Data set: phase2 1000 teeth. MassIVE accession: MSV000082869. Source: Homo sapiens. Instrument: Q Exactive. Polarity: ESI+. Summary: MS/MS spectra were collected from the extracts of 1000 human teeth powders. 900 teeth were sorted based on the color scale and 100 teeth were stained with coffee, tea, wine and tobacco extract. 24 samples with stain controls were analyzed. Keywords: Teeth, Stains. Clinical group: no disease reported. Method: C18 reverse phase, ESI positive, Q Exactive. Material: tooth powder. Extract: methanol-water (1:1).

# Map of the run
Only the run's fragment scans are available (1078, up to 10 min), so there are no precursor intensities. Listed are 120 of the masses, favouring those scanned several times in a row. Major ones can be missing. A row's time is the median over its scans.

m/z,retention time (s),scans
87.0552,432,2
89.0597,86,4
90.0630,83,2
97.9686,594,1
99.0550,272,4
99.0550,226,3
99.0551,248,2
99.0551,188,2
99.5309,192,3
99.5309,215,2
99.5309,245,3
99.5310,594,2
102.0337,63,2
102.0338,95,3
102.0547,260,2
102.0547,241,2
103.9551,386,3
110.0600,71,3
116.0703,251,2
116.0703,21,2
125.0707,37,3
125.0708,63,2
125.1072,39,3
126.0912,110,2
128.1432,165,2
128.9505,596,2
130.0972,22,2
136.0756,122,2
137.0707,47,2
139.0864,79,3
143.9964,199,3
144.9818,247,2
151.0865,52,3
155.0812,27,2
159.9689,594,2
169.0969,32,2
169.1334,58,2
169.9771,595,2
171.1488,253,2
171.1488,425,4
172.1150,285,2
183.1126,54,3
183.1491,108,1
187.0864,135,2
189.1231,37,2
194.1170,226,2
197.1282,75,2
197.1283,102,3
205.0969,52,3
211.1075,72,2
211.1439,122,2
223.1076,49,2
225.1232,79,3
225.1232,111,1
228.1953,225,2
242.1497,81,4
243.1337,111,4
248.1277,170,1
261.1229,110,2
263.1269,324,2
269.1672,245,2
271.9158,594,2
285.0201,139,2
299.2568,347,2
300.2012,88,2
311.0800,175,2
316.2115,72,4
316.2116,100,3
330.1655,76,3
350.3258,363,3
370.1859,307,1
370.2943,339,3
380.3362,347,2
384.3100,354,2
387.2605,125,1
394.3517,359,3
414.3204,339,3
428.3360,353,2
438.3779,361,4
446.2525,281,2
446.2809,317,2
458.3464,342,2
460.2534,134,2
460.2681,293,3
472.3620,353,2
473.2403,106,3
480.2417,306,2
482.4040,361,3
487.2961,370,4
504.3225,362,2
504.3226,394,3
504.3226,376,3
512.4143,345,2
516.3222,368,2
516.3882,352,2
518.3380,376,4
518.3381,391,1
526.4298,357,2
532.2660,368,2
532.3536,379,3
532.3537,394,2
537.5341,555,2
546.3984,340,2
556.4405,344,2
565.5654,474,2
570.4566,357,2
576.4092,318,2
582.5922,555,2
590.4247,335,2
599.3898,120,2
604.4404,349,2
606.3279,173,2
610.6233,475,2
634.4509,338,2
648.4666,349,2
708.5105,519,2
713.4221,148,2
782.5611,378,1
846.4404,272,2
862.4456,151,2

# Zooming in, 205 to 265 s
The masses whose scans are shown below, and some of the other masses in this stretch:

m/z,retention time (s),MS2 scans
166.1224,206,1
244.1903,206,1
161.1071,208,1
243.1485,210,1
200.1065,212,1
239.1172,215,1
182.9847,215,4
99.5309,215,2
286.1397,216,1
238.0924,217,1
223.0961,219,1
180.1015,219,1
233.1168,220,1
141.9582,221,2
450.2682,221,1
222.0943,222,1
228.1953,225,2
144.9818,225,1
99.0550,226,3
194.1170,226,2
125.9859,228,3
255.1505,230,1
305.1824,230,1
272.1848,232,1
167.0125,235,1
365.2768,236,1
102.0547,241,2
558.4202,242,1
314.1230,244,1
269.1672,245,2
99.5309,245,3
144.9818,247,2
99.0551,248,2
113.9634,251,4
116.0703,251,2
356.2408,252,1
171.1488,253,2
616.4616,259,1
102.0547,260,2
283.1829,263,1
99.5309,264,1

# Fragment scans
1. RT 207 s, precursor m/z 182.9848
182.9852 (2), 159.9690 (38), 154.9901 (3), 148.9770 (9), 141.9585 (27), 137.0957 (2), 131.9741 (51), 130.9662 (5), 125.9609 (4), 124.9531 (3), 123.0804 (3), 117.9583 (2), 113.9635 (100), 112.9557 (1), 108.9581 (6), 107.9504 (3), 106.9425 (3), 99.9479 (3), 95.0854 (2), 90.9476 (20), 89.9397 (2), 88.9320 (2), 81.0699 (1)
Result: Reads as inorganic or metal-containing ion.

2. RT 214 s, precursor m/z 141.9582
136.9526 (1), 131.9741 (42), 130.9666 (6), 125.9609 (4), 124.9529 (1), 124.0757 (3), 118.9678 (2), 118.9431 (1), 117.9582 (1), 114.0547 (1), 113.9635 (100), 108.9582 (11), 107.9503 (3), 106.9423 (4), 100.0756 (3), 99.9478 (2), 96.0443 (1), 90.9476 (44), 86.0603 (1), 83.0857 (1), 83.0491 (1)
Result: Reads as inorganic or metal-containing ion.

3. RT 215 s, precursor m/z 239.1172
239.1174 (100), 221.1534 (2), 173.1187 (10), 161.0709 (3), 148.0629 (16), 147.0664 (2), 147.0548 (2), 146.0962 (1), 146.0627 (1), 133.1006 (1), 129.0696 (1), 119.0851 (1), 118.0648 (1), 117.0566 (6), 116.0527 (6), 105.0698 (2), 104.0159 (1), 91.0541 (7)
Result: Likely formula C15H14N2O ([M+H]+, ion C15H15N2O+).
Annotated peaks: 91.0541 C7H7+; 105.0698 C8H9+; 117.0566 C8H7N+•; 118.0648 C8H8N+; 119.0851 C9H11+; 129.0696 C10H9+; 147.0548 C8H7N2O+; 148.0629 C8H8N2O+•; 161.0709 C9H9N2O+; 239.1174 C15H15N2O+ precursor
Chance of each structure for C15H14N2O [M+H]+: 2-benzyl-1-methylindazol-3-one, Cn1c2ccccc2c(=O)n1Cc1ccccc1 0.05; 2-(2-phenylethyl)-1,3-benzoxazol-5-amine, Nc1ccc2oc(CCc3ccccc3)nc2c1 0.05; not listed 0.90

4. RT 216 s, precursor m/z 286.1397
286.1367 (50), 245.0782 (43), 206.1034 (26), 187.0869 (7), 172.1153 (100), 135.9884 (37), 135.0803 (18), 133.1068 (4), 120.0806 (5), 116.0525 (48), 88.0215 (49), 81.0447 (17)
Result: Candidate ion formulas, none certain: C13H24N3S2+ 0.17. Low-mass fragments fit 135.0803 C9H11O+, 81.0447 C4H5N2+.

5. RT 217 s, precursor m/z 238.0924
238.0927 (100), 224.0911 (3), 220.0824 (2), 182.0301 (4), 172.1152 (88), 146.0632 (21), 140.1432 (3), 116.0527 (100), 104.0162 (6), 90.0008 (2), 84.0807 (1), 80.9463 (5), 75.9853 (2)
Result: Candidate ion formulas, none certain: C9H20NO2S2+ 0.84. The first would be C9H19NO2S2 as [M+H]+. Under C9H20NO2S2+: assigned ions: 182.0301 C5H12NO2S2+, 172.1152 C9H18NS+, 146.0632 C6H12NOS+, 116.0527 C5H10NS+, 104.0162 C3H6NOS+, 80.9463 HOS2+.

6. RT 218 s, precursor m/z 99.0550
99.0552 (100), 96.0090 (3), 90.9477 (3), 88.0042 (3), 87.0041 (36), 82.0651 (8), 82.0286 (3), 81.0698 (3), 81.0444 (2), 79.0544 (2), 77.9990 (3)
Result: Best ion formula, uncertain: C4H7N2O+.

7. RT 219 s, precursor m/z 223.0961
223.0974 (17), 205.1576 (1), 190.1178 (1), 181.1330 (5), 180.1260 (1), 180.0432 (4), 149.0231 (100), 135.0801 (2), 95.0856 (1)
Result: [M+H]+ of C12H14O4; a weak lead is Monobutyl phthalate, CCCCOC(=O)c1ccccc1C(=O)O or something close to it. Class: Benzene and substituted derivatives.
Annotated peaks: 149.0231 C8H5O3+; 223.0974 C12H15O4+ precursor
Chance of each structure for C12H14O4 [M+H]+: Monobutyl phthalate, CCCCOC(=O)c1ccccc1C(=O)O 0.38; Diethyl phthalate, CCOC(=O)c1ccccc1C(=O)OCC 0.11; not listed 0.51

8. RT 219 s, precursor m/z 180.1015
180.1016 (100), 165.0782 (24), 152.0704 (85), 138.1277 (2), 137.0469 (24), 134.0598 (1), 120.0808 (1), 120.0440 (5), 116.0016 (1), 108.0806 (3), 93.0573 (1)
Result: Tentatively ethyl 4-(methylamino)benzoate, CCOC(=O)c1ccc(NC)cc1 (C10H13NO2, [M+H]+). Class: Benzene and substituted derivatives.
Annotated peaks: 120.0440 C7H6NO+; 137.0469 C7H7NO2+•; 152.0704 C8H10NO2+; 165.0782 C9H11NO2+•; 180.1016 C10H14NO2+ precursor
Chance of each structure for C10H13NO2 [M+H]+: ethyl 4-(methylamino)benzoate, CCOC(=O)c1ccc(NC)cc1 0.54; not listed 0.46

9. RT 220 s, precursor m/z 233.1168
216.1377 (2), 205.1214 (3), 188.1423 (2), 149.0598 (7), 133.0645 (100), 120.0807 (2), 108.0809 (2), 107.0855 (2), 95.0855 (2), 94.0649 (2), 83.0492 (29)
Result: Composition C14H17O3+; not identified further.
Annotated peaks: 83.0492 C5H7O+; 133.0645 C9H9O+; 149.0598 C9H9O2+

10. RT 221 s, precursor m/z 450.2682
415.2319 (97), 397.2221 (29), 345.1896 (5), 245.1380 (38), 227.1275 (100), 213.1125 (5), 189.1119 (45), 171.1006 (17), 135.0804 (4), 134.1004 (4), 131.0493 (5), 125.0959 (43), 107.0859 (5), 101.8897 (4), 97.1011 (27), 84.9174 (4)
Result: Best ion formula, uncertain: C21H40NO9+.
Annotated peaks: 97.1011 C7H13+; 107.0859 C8H11+; 125.0959 C8H13O+; 131.0493 C9H7O+; 135.0804 C9H11O+; 171.1006 C9H15O3+; 189.1119 C9H17O4+; 213.1125 C11H17O4+; 227.1275 C12H19O4+; 245.1380 C12H21O5+; 345.1896 C17H29O7+; 397.2221 C21H33O7+; 415.2319 C21H35O8+

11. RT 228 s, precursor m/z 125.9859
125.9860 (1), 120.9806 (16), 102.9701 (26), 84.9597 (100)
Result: Probably not a sample metabolite as such: calcium adduct ion, CaC3H4NO2+.

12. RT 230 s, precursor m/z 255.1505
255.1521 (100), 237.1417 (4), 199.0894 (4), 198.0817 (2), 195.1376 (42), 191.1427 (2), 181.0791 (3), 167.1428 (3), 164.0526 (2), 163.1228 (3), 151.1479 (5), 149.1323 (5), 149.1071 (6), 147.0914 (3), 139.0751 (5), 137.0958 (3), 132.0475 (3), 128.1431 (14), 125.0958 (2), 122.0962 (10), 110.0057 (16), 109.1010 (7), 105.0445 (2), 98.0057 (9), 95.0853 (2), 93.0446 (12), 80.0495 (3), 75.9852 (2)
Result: Low-mass fragments fit 167.1428 C11H19O+, 163.1228 C10H15N2+, 151.1479 C11H19+, 149.1323 C11H17+, 149.1071 C9H13N2+, 147.0914 C9H11N2+, 137.0958 C9H13O+, 128.1431 C8H18N+, 122.0962 C8H12N+, 109.1010 C8H13+, 105.0445 C6H5N2+, 93.0446 C5H5N2+, 80.0495 C5H6N+.

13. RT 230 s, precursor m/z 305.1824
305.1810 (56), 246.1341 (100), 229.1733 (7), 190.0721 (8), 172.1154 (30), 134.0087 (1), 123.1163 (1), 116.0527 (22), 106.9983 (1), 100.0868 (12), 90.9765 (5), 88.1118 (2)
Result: Candidate ion formulas, none certain: C13H29N4S2+ 0.59. The first would be C13H28N4S2 as [M+H]+. Under C13H29N4S2+: assigned ions: 246.1341 C12H24NS2+, 229.1733 C12H25N2S+, 190.0721 C8H16NS2+, 172.1154 C9H18NS+, 116.0527 C5H10NS+, 100.0868 C4H10N3+.

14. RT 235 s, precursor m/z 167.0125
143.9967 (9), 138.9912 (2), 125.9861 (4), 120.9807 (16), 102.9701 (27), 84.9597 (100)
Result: Reads as inorganic or metal-containing ion.

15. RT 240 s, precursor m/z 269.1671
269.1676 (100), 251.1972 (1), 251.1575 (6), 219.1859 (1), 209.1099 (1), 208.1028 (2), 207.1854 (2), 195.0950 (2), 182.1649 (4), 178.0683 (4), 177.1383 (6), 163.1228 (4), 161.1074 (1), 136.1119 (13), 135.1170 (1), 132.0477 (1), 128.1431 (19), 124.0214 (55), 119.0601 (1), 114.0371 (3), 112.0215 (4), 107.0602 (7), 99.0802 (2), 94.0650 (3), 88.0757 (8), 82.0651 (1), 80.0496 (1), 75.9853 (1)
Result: Candidate ion formulas, none certain: C14H25N2OS+ 0.84. The first would be C14H24N2OS as [M+H]+. Under C14H25N2OS+: peaks explained: 251.1575 C14H23N2S+, 207.1854 C13H23N2+, 177.1383 C11H17N2+, 163.1228 C10H15N2+, 136.1119 C9H14N+, 128.1431 C8H18N+, 124.0214 C6H6NS+, 114.0371 C5H8NS+, 112.0215 C5H6NS+, 107.0602 C6H7N2+, 94.0650 C6H8N+, 88.0757 C4H10NO+. Precursor loses H2O to 251.1575.

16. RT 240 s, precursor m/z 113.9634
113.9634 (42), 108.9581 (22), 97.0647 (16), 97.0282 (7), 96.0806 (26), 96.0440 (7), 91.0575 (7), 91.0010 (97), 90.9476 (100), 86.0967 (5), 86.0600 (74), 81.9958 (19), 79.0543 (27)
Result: No confident match or formula.

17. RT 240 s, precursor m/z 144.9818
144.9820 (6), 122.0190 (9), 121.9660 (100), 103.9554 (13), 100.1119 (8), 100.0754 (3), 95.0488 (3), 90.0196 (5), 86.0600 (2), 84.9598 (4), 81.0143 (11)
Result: Reads as inorganic or metal-containing ion.

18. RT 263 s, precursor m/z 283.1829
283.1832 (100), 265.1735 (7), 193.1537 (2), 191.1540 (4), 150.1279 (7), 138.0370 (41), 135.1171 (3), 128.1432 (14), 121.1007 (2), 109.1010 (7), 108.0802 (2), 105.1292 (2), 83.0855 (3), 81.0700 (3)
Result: Likely formula C15H26N2OS ([M+H]+, ion C15H27N2OS+).
Annotated peaks: 81.0700 C6H9+; 83.0855 C6H11+; 108.0802 C7H10N+; 109.1010 C8H13+; 121.1007 C9H13+; 128.1432 C8H18N+; 135.1171 C10H15+; 138.0370 C7H8NS+; 150.1279 C10H16N+; 191.1540 C12H19N2+; 265.1735 C15H25N2S+; 283.1832 C15H27N2OS+ precursor
Chance of each structure for C15H26N2OS [M+H]+: CC(C)CCC(C)(O)CNCc1nc2c(s1)CCC2 0.08; CCCC(O)(CCC)CNCc1nc2c(s1)CCC2 0.04; not listed 0.88

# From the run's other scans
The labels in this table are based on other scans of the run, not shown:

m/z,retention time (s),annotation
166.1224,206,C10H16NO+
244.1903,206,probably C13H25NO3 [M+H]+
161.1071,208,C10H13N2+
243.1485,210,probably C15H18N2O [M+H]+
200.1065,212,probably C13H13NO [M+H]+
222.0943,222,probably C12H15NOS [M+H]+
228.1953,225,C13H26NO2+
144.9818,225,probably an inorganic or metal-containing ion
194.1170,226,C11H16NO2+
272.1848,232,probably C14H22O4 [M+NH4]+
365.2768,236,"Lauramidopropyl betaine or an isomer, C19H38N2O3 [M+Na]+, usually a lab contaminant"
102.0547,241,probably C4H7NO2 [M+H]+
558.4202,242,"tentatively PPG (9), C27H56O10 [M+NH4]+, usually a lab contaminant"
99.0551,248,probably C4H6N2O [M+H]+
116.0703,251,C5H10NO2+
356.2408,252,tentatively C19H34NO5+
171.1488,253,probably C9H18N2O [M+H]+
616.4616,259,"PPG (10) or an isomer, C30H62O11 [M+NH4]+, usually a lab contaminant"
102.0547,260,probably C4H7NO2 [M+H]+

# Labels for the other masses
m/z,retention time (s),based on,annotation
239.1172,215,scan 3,probably C15H14N2O [M+H]+
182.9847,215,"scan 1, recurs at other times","probably an inorganic or metal-containing ion (perhaps background, or a peak's tail)"
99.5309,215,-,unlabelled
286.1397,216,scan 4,unlabelled
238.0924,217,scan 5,unlabelled
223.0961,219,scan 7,"tentatively Monobutyl phthalate or an isomer, C12H14O4 [M+H]+, usually a lab contaminant"
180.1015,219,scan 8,"tentatively ethyl 4-(methylamino)benzoate, C10H13NO2 [M+H]+"
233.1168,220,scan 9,C14H17O3+
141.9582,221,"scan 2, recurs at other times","probably an inorganic or metal-containing ion (perhaps background, or a peak's tail)"
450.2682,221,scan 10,tentatively C21H40NO9+
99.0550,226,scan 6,tentatively C4H7N2O+
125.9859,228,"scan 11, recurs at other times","probably a calcium adduct ion (perhaps background, or a peak's tail)"
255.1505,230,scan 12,unlabelled
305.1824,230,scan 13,unlabelled
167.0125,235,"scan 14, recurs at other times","probably an inorganic or metal-containing ion (perhaps background, or a peak's tail)"
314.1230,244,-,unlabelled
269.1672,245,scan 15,unlabelled
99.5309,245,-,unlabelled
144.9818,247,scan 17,probably an inorganic or metal-containing ion
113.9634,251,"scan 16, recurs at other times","unlabelled (perhaps background, or a peak's tail)"
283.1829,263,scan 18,probably C15H26N2OS [M+H]+
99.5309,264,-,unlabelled